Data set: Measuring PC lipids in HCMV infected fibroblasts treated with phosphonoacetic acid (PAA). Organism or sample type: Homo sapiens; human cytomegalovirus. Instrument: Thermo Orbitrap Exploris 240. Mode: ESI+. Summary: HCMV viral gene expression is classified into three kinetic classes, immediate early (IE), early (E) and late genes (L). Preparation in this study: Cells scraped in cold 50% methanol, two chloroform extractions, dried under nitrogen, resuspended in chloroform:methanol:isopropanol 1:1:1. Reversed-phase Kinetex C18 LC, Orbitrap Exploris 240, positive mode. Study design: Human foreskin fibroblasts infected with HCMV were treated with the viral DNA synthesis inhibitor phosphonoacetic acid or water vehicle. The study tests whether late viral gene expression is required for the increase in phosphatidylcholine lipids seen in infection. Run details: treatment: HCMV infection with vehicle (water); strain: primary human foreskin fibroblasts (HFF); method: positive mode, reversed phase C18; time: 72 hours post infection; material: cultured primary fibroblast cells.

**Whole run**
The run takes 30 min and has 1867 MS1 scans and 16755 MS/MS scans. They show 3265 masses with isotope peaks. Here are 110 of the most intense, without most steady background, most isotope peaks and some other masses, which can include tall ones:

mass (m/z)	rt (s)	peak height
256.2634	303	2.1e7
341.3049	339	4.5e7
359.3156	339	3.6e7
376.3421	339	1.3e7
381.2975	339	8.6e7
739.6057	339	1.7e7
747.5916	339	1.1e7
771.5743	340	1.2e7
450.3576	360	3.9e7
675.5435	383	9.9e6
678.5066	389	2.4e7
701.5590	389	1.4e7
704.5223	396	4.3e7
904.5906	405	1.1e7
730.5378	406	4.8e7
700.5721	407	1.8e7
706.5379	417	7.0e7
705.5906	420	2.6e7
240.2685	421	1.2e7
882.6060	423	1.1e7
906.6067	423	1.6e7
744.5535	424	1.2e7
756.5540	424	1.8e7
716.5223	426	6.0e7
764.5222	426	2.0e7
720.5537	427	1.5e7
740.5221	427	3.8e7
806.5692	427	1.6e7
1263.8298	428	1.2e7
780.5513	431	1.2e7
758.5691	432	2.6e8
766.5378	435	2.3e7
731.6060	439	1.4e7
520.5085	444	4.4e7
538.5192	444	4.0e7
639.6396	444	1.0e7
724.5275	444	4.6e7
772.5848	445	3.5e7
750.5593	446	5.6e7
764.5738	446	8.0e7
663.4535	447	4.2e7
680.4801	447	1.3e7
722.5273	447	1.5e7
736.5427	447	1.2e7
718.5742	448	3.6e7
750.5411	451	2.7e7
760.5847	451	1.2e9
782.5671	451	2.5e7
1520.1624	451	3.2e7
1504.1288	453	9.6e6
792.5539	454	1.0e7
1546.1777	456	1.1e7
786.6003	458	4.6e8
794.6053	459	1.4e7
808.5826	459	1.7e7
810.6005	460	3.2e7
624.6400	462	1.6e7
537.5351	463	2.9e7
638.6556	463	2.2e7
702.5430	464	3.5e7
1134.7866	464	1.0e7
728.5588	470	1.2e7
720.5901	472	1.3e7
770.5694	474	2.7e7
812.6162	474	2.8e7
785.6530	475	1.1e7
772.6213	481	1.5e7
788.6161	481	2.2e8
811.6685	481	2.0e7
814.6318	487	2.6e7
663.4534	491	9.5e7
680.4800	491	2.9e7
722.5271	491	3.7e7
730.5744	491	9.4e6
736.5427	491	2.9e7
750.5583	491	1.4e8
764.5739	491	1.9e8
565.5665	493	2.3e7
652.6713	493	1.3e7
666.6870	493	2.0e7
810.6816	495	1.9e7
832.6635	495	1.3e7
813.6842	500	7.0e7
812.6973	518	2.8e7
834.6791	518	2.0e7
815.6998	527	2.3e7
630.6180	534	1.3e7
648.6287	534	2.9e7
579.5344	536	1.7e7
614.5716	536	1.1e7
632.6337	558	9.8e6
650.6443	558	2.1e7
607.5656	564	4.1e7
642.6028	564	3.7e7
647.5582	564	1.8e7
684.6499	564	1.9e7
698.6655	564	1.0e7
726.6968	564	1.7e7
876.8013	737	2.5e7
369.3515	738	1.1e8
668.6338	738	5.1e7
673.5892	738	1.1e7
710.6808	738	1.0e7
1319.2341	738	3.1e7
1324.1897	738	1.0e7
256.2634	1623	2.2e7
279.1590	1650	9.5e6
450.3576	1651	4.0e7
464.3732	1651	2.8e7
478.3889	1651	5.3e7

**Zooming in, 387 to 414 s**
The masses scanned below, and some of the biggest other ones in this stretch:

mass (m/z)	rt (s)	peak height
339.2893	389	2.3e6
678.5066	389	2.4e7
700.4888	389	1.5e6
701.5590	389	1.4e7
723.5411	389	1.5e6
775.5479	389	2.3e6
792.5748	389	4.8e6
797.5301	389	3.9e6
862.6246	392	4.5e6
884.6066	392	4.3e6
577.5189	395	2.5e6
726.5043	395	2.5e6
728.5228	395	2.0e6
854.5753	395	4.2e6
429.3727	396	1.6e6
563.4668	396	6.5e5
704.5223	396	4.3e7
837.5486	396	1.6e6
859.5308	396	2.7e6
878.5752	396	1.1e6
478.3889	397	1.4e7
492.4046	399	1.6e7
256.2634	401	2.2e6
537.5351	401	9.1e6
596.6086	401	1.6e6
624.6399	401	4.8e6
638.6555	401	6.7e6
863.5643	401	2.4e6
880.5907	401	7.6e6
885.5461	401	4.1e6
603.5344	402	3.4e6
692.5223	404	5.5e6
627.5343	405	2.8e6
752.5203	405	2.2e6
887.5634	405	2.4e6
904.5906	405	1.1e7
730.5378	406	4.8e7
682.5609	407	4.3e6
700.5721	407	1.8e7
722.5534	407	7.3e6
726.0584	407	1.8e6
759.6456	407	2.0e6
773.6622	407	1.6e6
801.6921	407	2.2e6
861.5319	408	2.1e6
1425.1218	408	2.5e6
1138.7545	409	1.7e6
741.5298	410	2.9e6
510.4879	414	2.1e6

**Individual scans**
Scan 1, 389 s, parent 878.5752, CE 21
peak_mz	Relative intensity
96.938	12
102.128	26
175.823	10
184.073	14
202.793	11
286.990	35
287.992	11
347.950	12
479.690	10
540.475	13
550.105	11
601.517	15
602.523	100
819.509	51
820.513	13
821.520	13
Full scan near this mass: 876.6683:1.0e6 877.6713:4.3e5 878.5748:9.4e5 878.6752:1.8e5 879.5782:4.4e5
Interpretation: The ion is C45H85NO13P+. A better scan would help confirm this.

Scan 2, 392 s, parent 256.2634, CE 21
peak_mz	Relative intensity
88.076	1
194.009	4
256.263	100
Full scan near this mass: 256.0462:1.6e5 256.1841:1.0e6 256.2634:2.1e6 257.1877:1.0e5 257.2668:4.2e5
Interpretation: The ion is C16H34NO+. A better scan would help confirm this.

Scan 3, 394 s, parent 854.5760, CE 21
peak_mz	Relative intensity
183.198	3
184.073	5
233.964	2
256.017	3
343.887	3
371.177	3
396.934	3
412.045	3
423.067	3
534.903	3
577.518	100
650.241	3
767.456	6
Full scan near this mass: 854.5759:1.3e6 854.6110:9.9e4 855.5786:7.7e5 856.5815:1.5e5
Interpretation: PI 34:1, C43H81O13P, [M+NH4]+; phosphatidylinositol by its class-specific fragments.
Assigned peaks:
- 577.518: C37H69O4+

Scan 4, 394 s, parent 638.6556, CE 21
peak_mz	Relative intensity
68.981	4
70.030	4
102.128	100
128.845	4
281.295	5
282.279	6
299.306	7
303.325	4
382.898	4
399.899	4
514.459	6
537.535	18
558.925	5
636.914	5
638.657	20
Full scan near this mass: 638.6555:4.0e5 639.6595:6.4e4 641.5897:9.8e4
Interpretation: Ranked ion formulas (unconfirmed): C40H84N3O2+ 0.51. Assuming C40H84N3O2+: assigned product ions: 537.535 C34H69N2O2+, 299.306 C18H39N2O+, 282.279 C18H36NO+, 281.295 C18H37N2+, 102.128 C6H16N+.

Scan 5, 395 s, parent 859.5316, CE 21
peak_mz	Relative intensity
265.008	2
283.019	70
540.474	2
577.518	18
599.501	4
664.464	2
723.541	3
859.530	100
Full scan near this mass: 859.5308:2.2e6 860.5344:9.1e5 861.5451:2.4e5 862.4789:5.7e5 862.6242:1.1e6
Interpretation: Elutes with scan 3, and the two masses fit one molecule, C43H81O13P, as [M+NH4]+ there and [M+Na]+ here. That would make the ion C43H81NaO13P+.
Assigned peaks:
- 283.019: C6H13NaO9P+
- 577.518: C37H69O4+
- 599.501: C37H68NaO4+
- 859.530: precursor

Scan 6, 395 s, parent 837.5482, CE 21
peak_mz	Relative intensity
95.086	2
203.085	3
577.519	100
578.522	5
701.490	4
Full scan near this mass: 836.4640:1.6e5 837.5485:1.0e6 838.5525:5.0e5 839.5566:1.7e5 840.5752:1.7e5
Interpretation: Elutes with scan 3, and together they fit one molecule, C43H81O13P, as [M+NH4]+ there and [M+H]+ here. That would make the ion C43H82O13P+.
Assigned peaks:
- 577.519: C37H69O4+

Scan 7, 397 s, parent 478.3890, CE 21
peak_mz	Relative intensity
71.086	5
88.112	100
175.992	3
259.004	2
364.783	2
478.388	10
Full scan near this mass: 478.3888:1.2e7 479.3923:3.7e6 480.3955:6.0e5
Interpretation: Best ion formula, uncertain: C29H52NO4+. Class: Steroids and steroid derivatives.
Assigned peaks:
- 71.086: C5H11+
- 88.112: C5H14N+
- 478.388: precursor

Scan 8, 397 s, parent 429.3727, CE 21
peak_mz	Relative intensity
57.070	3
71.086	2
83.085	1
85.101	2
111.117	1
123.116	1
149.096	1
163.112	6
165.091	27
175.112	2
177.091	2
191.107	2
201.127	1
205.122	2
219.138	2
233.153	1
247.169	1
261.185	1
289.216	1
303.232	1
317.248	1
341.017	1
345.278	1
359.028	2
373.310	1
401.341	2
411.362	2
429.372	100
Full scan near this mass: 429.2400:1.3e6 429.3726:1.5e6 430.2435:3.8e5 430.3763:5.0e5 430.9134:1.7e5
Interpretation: The ion is C29H49O2+.
Assigned peaks:
- 57.070: C4H9+
- 71.086: C5H11+
- 85.101: C6H13+
- 163.112: C11H15O+
- 165.091: C10H13O2+
- 175.112: C12H15O+
- 177.091: C11H13O2+
- 191.107: C12H15O2+
- 205.122: C13H17O2+
- 219.138: C14H19O2+
- 233.153: C15H21O2+
- 247.169: C16H23O2+
- 261.185: C17H25O2+
- 289.216: C19H29O2+
- 303.232: C20H31O2+
- 317.248: C21H33O2+
- 401.341: C27H45O2+ loss of C2H4
- 411.362: C29H47O+ loss of H2O
- 429.372: precursor

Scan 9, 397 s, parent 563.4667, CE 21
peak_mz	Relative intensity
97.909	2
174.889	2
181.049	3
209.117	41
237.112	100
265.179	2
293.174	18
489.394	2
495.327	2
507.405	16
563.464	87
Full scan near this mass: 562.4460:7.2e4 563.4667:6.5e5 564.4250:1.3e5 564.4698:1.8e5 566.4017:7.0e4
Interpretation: Likely formula C35H62O5 ([M+H]+, ion C35H63O5+).
Assigned peaks:
- 209.117: C12H17O3+
- 237.112: C13H17O4+
- 293.174: C17H25O4+
- 507.405: C31H55O5+ loss of C4H8
- 563.464: precursor

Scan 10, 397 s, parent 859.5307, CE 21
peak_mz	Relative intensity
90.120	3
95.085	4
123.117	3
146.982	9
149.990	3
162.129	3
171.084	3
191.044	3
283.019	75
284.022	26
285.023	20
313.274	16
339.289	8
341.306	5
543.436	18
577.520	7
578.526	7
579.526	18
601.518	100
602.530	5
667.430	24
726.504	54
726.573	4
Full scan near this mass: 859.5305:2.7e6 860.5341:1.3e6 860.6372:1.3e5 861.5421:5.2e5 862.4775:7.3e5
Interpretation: Elutes with scan 3, and the two masses fit one molecule, C43H81O13P, as [M+NH4]+ there and [M+Na]+ here. Tentatively the lipid PI 34:1 (C43H81O13P, [M+Na]+).
Assigned peaks:
- 146.982: C2H5NaO4P+
- 283.019: C6H13NaO9P+
- 313.274: C19H37O3+
- 339.289: C21H39O3+
- 341.306: C21H41O3+
- 577.520: C37H69O4+
- 667.430: C35H65NaO8P+

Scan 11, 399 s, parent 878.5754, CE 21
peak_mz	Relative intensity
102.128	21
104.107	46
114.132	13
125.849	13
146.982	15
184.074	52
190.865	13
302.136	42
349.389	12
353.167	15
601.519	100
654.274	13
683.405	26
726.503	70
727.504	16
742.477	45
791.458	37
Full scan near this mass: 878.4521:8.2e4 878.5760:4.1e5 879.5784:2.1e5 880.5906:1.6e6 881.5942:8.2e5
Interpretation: Best ion formula, uncertain: C45H85NO13P+. Class: Glycerophospholipids.
Assigned peaks:
- 184.074: C5H15NO4P+
- 302.136: C10H25NO7P+
- 601.519: C39H69O4+
- 742.477: C40H71O10P+•

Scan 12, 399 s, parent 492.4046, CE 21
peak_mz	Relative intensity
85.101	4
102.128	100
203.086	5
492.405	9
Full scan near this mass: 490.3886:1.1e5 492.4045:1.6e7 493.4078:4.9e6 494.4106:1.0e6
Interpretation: Best ion formula, uncertain: C30H54NO4+.
Assigned peaks:
- 85.101: C6H13+
- 102.128: C6H16N+
- 492.405: precursor

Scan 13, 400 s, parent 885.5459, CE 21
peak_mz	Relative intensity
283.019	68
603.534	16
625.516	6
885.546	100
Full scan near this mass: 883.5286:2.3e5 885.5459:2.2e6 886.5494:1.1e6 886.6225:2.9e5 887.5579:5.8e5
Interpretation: Likely formula C45H83O13P ([M+Na]+, ion C45H83NaO13P+). Class: Glycerophospholipids.
Assigned peaks:
- 283.019: C6H13NaO9P+
- 603.534: C39H71O4+
- 885.546: precursor

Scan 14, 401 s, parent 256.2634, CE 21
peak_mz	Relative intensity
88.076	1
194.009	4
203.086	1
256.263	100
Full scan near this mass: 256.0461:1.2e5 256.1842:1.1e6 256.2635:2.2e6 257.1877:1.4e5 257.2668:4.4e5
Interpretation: Best ion formula, uncertain: C16H34NO+. May be an in-source fragment.

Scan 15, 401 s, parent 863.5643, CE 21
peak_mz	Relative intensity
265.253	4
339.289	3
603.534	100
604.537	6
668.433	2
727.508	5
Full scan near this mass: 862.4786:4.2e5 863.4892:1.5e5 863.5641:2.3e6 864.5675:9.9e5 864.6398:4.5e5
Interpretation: Elutes with scan 13, and the two masses fit one molecule, C45H83O13P, as [M+Na]+ there and [M+H]+ here. So this ion is probably C45H84O13P+.
Assigned peaks:
- 265.253: C18H33O+
- 603.534: C39H71O4+
- 727.508: C44H72O6P+

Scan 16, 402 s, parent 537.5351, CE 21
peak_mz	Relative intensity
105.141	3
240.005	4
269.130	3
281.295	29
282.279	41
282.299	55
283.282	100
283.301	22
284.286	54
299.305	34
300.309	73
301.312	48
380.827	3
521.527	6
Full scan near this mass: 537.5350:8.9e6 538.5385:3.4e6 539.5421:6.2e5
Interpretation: Best ion formula, uncertain: C34H69N2O2+. Some main peaks are unassigned, so the spectrum may be mixed.

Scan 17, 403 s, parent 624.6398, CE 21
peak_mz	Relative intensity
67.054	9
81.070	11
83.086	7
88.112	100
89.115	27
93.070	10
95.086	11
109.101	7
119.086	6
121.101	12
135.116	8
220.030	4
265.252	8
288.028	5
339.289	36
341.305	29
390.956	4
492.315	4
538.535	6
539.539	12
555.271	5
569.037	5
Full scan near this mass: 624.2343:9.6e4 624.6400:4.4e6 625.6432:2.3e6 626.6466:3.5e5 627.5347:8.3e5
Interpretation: Unassigned.

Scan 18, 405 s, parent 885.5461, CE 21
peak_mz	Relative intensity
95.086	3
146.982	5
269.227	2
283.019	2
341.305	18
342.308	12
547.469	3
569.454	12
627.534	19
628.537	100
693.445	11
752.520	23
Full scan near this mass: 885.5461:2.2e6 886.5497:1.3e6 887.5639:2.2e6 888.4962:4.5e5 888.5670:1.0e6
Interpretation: The ion is C45H83NaO13P+. Another ion of the same compound would help confirm this.

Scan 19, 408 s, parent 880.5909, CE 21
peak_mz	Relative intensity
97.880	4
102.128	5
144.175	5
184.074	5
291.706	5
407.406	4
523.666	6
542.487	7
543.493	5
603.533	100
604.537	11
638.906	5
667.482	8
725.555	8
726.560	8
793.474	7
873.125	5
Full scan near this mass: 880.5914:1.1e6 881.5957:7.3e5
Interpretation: Appears at about the same time as scan 13, and the two masses fit one molecule, C45H83O13P, as [M+Na]+ there and [M+NH4]+ here. phosphatidylinositol; PI 36:2; C45H83O13P; [M+NH4]+.
Assigned peaks:
- 102.128: C6H16N+
- 144.175: C9H22N+
- 603.533: C39H71O4+
- 725.555: C42H77O9+

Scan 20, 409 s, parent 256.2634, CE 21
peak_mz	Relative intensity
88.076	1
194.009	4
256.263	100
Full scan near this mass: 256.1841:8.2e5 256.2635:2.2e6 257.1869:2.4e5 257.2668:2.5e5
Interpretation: The ion is C16H34NO+. A better scan would help confirm this.

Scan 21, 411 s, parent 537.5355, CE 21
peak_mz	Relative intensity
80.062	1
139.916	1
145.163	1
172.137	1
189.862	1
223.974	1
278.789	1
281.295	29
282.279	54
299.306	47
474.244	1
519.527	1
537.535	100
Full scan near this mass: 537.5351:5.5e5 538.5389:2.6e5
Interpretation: Likely N-[2-(hexadecanoylamino)ethyl]hexadecanamide, CCCCCCCCCCCCCCCC(=O)NCCNC(=O)CCCCCCCCCCCCCCC or a close isomer (C34H68N2O2, [M+H]+).
Assigned peaks:
- 281.295: C18H37N2+
- 282.279: C18H36NO+
- 299.306: C18H39N2O+
- 537.535: precursor

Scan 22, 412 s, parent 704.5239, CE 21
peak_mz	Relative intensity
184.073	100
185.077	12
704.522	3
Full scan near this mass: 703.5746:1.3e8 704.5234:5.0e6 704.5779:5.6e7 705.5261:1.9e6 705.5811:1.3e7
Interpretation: Likely formula C38H74NO8P ([M+H]+, ion C38H75NO8P+). Class: Glycerophospholipids.
Assigned peaks:
- 184.073: C5H15NO4P+
- 704.522: precursor

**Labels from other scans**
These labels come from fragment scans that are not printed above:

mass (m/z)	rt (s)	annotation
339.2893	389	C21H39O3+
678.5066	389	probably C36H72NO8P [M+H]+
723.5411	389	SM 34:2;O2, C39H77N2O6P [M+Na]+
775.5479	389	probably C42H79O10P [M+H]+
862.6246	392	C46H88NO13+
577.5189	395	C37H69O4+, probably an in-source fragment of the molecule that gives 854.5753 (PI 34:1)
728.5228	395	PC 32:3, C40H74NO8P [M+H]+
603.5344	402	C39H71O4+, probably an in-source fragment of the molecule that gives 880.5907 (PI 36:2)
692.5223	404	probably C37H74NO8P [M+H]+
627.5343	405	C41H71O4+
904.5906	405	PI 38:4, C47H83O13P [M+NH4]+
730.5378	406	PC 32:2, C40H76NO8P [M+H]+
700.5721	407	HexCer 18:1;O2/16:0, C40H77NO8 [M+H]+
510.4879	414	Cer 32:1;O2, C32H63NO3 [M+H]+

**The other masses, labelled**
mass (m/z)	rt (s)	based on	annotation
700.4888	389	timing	probably [M+Na]+ of the molecule that gives 678.5066 (C36H72NO8P)
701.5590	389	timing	probably [M+H]+ of the molecule that gives 723.5411 (SM 34:2;O2)
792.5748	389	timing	probably [M+NH4]+ of the molecule that gives 775.5479 (C42H79O10P)
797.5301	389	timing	probably [M+Na]+ of the molecule that gives 775.5479 (C42H79O10P)
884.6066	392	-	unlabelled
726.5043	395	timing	probably [M+Na]+ of the molecule that gives 704.5223 (C38H74NO8P)
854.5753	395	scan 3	PI 34:1, C43H81O13P [M+NH4]+
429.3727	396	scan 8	C29H49O2+
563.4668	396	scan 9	probably C35H62O5 [M+H]+
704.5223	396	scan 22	probably C38H74NO8P [M+H]+
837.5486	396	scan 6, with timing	probably [M+H]+ of the molecule that gives 854.5753 (PI 34:1)
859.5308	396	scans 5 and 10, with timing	probably [M+Na]+ of the molecule that gives 854.5753 (PI 34:1)
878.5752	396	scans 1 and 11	probably C45H85NO13P+
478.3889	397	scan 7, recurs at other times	tentatively C29H52NO4+ (perhaps background, or a peak's tail)
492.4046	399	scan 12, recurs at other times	tentatively C30H54NO4+ (perhaps background, or a peak's tail)
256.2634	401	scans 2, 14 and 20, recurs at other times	probably C16H34NO+ (perhaps background, or a peak's tail)
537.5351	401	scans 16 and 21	likely N-[2-(hexadecanoylamino)ethyl]hexadecanamide or an isomer, C34H68N2O2 [M+H]+, usually a lab contaminant
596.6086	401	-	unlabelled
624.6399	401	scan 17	unlabelled
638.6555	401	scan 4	unlabelled
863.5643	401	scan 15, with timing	probably [M+H]+ of the molecule that gives 880.5907 (PI 36:2)
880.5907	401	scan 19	PI 36:2, C45H83O13P [M+NH4]+
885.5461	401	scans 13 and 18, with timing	probably [M+Na]+ of the molecule that gives 880.5907 (PI 36:2)
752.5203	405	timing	probably [M+Na]+ of the molecule that gives 730.5378 (PC 32:2)
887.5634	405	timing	probably [M+H]+ of the molecule that gives 904.5906 (PI 38:4)
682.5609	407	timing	probably [M+H-H2O]+ of the molecule that gives 700.5721 (HexCer 18:1;O2/16:0)
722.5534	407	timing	probably [M+Na]+ of the molecule that gives 700.5721 (HexCer 18:1;O2/16:0)
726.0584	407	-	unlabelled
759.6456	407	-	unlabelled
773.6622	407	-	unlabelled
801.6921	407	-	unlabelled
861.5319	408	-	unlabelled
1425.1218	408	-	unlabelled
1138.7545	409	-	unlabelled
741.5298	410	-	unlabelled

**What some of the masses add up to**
- At 389 s, 2 masses probably come from one molecule, SM 34:2;O2 (C39H77N2O6P): 723.5411 [M+Na]+ and 701.5590 [M+H]+.
- At 389 s, 2 masses probably come from one molecule, C36H72NO8P: 678.5066 [M+H]+ and 700.4888 [M+Na]+.
- At 389 s, 3 masses probably come from one molecule, C42H79O10P: 775.5479 [M+H]+, 797.5301 [M+Na]+ and 792.5748 [M+NH4]+.
- At 395 s, 4 masses probably come from one molecule, PI 34:1 (C43H81O13P): 854.5753 [M+NH4]+, 837.5486 [M+H]+, 859.5308 [M+Na]+ and 577.5189 fragment.
- At 396 s, 2 masses probably come from one molecule, C38H74NO8P: 704.5223 [M+H]+ and 726.5043 [M+Na]+.
- At 401 s, 4 masses probably come from one molecule, PI 36:2 (C45H83O13P): 880.5907 [M+NH4]+, 863.5643 [M+H]+, 885.5461 [M+Na]+ and 603.5344 fragment.
- At 405 s, 2 masses probably come from one molecule, PI 38:4 (C47H83O13P): 904.5906 [M+NH4]+ and 887.5634 [M+H]+.
- At 406 s, 2 masses probably come from one molecule, PC 32:2 (C40H76NO8P): 730.5378 [M+H]+ and 752.5203 [M+Na]+.
- At 407 s, 3 masses probably come from one molecule, HexCer 18:1;O2/16:0 (C40H77NO8): 700.5721 [M+H]+, 722.5534 [M+Na]+ and 682.5609 [M+H-H2O]+.